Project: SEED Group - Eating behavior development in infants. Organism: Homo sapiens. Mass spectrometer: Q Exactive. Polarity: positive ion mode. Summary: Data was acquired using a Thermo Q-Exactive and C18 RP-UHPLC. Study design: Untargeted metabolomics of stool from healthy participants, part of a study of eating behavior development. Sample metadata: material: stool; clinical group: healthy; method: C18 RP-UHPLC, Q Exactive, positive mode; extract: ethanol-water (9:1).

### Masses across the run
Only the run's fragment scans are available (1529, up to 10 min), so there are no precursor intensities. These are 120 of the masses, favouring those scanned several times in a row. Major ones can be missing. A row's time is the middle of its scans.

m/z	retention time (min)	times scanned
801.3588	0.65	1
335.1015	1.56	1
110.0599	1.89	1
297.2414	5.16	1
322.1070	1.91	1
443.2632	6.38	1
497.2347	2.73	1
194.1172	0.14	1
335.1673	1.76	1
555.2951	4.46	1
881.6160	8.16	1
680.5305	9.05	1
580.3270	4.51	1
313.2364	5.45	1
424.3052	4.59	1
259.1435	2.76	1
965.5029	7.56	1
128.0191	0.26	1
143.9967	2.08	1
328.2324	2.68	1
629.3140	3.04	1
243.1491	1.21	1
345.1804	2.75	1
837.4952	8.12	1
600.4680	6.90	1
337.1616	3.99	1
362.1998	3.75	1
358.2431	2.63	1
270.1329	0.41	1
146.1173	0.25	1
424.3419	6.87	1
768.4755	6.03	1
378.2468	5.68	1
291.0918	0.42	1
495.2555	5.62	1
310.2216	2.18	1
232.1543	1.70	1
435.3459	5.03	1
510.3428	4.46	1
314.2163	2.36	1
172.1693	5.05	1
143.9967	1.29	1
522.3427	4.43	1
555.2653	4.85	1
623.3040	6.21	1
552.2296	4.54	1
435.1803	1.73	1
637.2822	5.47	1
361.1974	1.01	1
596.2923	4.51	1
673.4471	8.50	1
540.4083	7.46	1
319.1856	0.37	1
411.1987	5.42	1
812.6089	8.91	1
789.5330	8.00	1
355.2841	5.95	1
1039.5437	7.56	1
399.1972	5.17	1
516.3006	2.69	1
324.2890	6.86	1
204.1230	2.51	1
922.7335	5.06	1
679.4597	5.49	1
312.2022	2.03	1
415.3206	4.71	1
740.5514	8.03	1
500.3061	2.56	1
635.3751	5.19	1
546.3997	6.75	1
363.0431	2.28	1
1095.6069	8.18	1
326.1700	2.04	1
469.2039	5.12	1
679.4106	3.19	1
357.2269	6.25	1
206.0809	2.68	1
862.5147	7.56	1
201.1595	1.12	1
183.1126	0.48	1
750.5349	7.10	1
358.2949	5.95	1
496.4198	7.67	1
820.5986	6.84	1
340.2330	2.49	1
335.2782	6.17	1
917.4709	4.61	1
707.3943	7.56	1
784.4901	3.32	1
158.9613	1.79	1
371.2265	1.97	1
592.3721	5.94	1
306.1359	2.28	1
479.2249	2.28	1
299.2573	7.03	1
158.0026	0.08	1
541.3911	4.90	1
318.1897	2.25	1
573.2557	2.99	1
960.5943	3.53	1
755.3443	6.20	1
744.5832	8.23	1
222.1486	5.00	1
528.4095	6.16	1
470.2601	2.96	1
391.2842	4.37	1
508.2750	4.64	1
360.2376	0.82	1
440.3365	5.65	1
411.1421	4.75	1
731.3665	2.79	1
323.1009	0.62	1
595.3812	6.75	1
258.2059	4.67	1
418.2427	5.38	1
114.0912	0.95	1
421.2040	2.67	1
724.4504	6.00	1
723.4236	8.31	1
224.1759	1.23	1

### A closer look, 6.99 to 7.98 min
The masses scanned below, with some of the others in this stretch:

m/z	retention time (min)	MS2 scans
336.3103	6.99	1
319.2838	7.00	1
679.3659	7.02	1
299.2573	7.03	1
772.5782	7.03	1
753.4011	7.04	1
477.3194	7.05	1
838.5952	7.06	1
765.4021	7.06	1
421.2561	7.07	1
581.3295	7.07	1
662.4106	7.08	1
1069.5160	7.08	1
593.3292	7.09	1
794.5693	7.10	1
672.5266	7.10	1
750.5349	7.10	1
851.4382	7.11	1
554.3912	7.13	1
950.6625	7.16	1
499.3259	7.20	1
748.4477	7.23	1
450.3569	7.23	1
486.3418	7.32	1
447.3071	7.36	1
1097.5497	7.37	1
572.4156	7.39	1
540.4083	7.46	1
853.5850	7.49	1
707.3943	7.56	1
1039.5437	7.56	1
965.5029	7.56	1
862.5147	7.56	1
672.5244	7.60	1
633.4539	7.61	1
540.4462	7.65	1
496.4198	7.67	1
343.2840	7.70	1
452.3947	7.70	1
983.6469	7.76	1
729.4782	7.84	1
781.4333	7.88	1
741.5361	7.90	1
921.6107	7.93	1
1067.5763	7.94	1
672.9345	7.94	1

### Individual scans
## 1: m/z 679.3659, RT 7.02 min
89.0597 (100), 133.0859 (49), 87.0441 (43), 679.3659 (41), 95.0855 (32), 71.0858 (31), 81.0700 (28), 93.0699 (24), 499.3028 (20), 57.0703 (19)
Precursor loses C6H12O6 to 499.3028. Low-mass fragments fit 95.0855 C7H11+, 93.0699 C7H9+, 89.0597 C4H9O2+, 87.0441 C4H7O2+, 81.0700 C6H9+, 71.0858 C5H11+, 57.0703 C4H9+. Formula candidates: C36H55O12+, score 0.29; C29H60O15P+, score 0.12.

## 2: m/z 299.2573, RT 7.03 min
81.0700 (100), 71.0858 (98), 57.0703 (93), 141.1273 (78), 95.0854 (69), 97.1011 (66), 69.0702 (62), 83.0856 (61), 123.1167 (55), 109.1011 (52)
Ion C18H35O3+, likely [M+H]+ of C18H34O3; structure open. Confidence 0.82. Likely class: Fatty Acyls.
Annotated peaks:
- 57.0703 C4H9+
- 69.0702 C5H9+
- 71.0858 C5H11+
- 81.0700 C6H9+
- 83.0856 C6H11+
- 95.0854 C7H11+
- 97.1011 C7H13+
- 109.1011 C8H13+
- 123.1167 C9H15+
- 141.1273 C9H17O+

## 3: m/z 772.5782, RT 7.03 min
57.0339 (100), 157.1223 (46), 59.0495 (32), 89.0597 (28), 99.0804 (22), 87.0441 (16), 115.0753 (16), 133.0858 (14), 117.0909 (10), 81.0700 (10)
Best ion formula, uncertain: C39H82NO13+. Confidence 0.51.
Annotated peaks:
- 57.0339 C3H5O+
- 59.0495 C3H7O+
- 81.0700 C6H9+
- 87.0441 C4H7O2+
- 89.0597 C4H9O2+
- 99.0804 C6H11O+
- 115.0753 C6H11O2+
- 117.0909 C6H13O2+
- 157.1223 C9H17O2+
Ranked candidates for C39H78O13 [M+NH4]+:
- C=CCOC(C)COC(C)COC(C)COC(C)COC(C)COC(C)COC(C)COC(C)COC(C)COC(C)COC(C)COC(C)CO (in silico) 0.08
- C=CCOCC(C)OCC(C)OCC(C)OCC(C)OCC(C)OCC(C)OCC(C)OCC(C)OCC(C)OCC(C)OCC(C)OCC(C)O (in silico) 0.04
- something else 0.88

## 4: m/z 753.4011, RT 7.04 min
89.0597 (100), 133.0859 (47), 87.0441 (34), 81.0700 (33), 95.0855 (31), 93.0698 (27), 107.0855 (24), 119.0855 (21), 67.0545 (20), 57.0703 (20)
Low-mass fragments fit 119.0855 C9H11+, 107.0855 C8H11+, 95.0855 C7H11+, 93.0698 C7H9+, 89.0597 C4H9O2+, 87.0441 C4H7O2+, 81.0700 C6H9+, 67.0545 C5H7+, 57.0703 C4H9+. Formula candidates: C34H61N2O16+, score 0.21; C39H61O14+, score 0.10. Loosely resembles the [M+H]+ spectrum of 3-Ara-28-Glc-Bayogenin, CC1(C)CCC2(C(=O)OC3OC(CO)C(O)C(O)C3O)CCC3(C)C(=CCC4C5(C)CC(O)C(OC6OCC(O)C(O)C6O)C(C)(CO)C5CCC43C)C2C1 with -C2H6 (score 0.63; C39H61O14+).

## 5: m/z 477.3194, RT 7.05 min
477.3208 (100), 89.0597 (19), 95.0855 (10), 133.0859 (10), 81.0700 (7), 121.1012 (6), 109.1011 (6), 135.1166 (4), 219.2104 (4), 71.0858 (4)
Formula candidates: C28H45O6+, score 0.78. Assuming C28H45O6+: fragments: 219.2104 C16H27+, 135.1166 C10H15+, 121.1012 C9H13+, 109.1011 C8H13+, 95.0855 C7H11+, 81.0700 C6H9+, 71.0858 C5H11+.

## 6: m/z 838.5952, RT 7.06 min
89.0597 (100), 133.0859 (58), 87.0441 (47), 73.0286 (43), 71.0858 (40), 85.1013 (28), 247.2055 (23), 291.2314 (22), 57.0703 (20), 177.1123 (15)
Low-mass fragments fit 89.0597 C4H9O2+, 87.0441 C4H7O2+, 85.1013 C6H13+, 73.0286 C3H5O2+, 71.0858 C5H11+, 57.0703 C4H9+.

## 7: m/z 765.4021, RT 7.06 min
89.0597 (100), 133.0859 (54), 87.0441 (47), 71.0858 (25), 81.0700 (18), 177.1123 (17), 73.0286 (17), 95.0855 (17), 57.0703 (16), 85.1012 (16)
Low-mass fragments fit 95.0855 C7H11+, 89.0597 C4H9O2+, 87.0441 C4H7O2+, 85.1012 C6H13+, 81.0700 C6H9+, 73.0286 C3H5O2+, 71.0858 C5H11+, 57.0703 C4H9+.

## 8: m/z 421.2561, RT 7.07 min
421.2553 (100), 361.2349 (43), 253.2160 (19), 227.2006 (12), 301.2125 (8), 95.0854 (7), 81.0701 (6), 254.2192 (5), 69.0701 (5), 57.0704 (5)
Ion C22H38NaO6+, likely [M+Na]+ of C22H38O6; structure open. Confidence 0.97.
Annotated peaks:
- 57.0704 C4H9+
- 69.0701 C5H9+
- 81.0701 C6H9+
- 95.0854 C7H11+
- 227.2006 C14H27O2+
- 253.2160 C16H29O2+
- 301.2125 C18H30NaO2+
- 361.2349 C20H34NaO4+ loss of C2H4O2
- 421.2553 C22H38NaO6+ (precursor)

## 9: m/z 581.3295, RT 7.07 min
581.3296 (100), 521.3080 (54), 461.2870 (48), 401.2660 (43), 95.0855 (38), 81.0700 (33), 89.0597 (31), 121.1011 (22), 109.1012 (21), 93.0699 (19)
Best ion formula, uncertain: C29H50NaO10+. Another ion of the same compound would help confirm this. Confidence 0.65.
Annotated peaks:
- 81.0700 C6H9+
- 89.0597 C4H9O2+
- 93.0699 C7H9+
- 95.0855 C7H11+
- 109.1012 C8H13+
- 121.1011 C9H13+
- 401.2660 C23H38NaO4+
- 461.2870 C25H42NaO6+
- 521.3080 C27H46NaO8+ loss of C2H4O2
- 581.3296 C29H50NaO10+ (precursor)

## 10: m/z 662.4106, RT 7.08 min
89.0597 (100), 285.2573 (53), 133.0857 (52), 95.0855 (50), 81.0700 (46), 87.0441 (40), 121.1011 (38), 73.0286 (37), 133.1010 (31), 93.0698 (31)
Formula candidates: C33H60NO12+, score 0.60. Assuming C33H60NO12+: assigned product ions: 285.2573 C21H33+, 121.1011 C9H13+, 95.0855 C7H11+, 93.0698 C7H9+, 89.0597 C4H9O2+, 87.0441 C4H7O2+, 81.0700 C6H9+, 73.0286 C3H5O2+.

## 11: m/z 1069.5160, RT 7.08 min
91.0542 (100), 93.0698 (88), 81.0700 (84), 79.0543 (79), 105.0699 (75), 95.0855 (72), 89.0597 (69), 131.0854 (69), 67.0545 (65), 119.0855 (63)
Ion C51H82NaO22+, likely [M+Na]+ of C51H82O22; structure open. Another ion of the same compound would help confirm this. Confidence 0.71.
Annotated peaks:
- 67.0545 C5H7+
- 79.0543 C6H7+
- 81.0700 C6H9+
- 89.0597 C4H9O2+
- 91.0542 C7H7+
- 93.0698 C7H9+
- 95.0855 C7H11+
- 105.0699 C8H9+
- 119.0855 C9H11+
- 131.0854 C10H11+

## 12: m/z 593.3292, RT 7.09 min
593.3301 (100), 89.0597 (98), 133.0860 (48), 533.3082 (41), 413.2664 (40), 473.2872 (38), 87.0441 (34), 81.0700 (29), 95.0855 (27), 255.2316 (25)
Best ion formula, uncertain: C33H45N4O6+. This spectrum alone may not be enough to confirm it. Confidence 0.57.
Annotated peaks:
- 81.0700 C6H9+
- 87.0441 C4H7O2+
- 95.0855 C7H11+
- 255.2316 C16H31O2+
- 593.3301 C33H45N4O6+ (precursor)
Ranked candidates for C33H44N4O6 [M+H]+:
- Urobilinogen, CCC1=C(C)C(Cc2[nH]c(Cc3[nH]c(CC4NC(=O)C(C)=C4CC)c(C)c3CCC(=O)O)c(CCC(=O)O)c2C)NC1=O 0.29
- CCC=C(C)C(CC1=NC(=Cc2[nH]c(CC3NC(=O)C(C)=C3CC)c(C)c2CCC(=O)O)C(CCC(=O)O)=C1C)NC=O 0.04
- something else 0.67

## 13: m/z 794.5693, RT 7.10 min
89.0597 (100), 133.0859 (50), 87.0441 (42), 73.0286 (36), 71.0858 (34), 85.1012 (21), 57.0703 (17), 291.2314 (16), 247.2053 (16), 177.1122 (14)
Low-mass fragments fit 89.0597 C4H9O2+, 87.0441 C4H7O2+, 85.1012 C6H13+, 73.0286 C3H5O2+, 71.0858 C5H11+, 57.0703 C4H9+.

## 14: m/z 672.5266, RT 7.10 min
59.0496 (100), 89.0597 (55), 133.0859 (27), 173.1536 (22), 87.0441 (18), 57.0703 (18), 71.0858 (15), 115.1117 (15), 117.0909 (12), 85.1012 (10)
Ion C34H74NO11+, likely [M+NH4]+ of C34H70O11; structure open. Confidence 0.75.
Annotated peaks:
- 57.0703 C4H9+
- 59.0496 C3H7O+
- 71.0858 C5H11+
- 85.1012 C6H13+
- 87.0441 C4H7O2+
- 89.0597 C4H9O2+
- 115.1117 C7H15O+
- 117.0909 C6H13O2+
- 173.1536 C10H21O2+

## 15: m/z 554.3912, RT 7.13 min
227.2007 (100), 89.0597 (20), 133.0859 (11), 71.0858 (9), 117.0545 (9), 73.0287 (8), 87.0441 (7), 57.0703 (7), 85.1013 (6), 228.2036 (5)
Best ion formula, uncertain: C27H56NO10+. This scan alone may not settle the call. Confidence 0.88.
Annotated peaks:
- 57.0703 C4H9+
- 71.0858 C5H11+
- 73.0287 C3H5O2+
- 85.1013 C6H13+
- 87.0441 C4H7O2+
- 89.0597 C4H9O2+
- 117.0545 C5H9O3+
- 227.2007 C14H27O2+

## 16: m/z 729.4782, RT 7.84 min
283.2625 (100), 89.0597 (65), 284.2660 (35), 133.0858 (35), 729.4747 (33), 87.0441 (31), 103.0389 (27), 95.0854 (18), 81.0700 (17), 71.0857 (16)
Best ion formula, uncertain: C37H70NaO12+. Another ion of the same compound would help confirm this. Confidence 0.60.
Annotated peaks:
- 71.0857 C5H11+
- 81.0700 C6H9+
- 87.0441 C4H7O2+
- 89.0597 C4H9O2+
- 95.0854 C7H11+
- 103.0389 C4H7O3+
- 283.2625 C18H35O2+
- 729.4747 C37H70NaO12+ (precursor)

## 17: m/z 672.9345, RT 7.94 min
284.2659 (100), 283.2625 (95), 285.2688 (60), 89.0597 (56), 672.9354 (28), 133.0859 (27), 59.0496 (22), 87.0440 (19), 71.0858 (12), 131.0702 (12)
Low-mass fragments fit 131.0702 C6H11O3+, 89.0597 C4H9O2+, 87.0440 C4H7O2+, 71.0858 C5H11+, 59.0496 C3H7O+.

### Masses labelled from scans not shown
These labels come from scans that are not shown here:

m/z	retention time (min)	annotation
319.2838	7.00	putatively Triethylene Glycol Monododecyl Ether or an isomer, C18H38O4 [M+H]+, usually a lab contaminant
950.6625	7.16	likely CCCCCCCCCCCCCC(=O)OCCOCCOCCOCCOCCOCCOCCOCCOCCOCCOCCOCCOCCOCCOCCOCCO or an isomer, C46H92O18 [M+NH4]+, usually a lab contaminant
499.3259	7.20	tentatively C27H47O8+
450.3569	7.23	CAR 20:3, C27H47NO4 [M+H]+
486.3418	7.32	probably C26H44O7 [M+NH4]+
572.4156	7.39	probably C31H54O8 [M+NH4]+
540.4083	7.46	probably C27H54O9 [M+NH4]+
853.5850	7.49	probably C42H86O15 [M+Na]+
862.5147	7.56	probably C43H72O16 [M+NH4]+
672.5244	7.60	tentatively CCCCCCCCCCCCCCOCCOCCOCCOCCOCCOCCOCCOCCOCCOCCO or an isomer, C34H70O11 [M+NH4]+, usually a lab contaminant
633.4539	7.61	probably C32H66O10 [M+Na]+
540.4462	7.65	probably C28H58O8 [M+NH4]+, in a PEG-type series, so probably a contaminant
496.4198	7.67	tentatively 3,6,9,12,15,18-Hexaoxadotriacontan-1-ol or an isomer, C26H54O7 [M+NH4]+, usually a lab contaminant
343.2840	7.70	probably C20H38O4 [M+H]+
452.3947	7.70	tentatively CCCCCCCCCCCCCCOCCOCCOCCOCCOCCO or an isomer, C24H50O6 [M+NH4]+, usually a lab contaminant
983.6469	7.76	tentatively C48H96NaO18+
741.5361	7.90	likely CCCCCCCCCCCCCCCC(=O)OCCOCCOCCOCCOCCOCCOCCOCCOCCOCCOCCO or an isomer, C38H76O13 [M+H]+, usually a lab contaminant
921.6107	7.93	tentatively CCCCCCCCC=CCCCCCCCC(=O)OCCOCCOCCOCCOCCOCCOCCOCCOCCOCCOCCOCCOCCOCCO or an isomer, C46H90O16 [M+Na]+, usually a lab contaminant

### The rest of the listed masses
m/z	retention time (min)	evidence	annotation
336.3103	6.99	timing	probably [M+NH4]+ of the molecule that gives 319.2838 (putatively Triethylene Glycol Monododecyl Ether or an isomer), usually a lab contaminant
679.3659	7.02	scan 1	no label
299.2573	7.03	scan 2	probably C18H34O3 [M+H]+
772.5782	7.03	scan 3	tentatively C39H82NO13+
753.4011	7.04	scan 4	no label
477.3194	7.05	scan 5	no label
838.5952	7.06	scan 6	no label
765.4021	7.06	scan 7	no label
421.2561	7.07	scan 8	probably C22H38O6 [M+Na]+
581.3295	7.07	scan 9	tentatively C29H50NaO10+
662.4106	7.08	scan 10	no label
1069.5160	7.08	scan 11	probably C51H82O22 [M+Na]+
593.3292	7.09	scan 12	tentatively C33H45N4O6+
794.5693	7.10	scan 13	no label
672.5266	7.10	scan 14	probably C34H70O11 [M+NH4]+
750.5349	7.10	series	likely an ethoxylated polymer, one of a series with steps of C2H4O
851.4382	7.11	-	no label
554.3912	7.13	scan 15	tentatively C27H56NO10+
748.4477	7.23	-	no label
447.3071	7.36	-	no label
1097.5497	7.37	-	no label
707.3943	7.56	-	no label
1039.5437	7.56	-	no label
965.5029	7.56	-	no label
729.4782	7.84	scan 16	tentatively C37H70NaO12+
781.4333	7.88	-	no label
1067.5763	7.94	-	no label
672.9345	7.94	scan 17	no label

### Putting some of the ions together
- At 7.00 min, 2 masses probably come from one molecule, putatively Triethylene Glycol Monododecyl Ether or an isomer (C18H38O4), usually a lab contaminant: 319.2838 [M+H]+ and 336.3103 [M+NH4]+.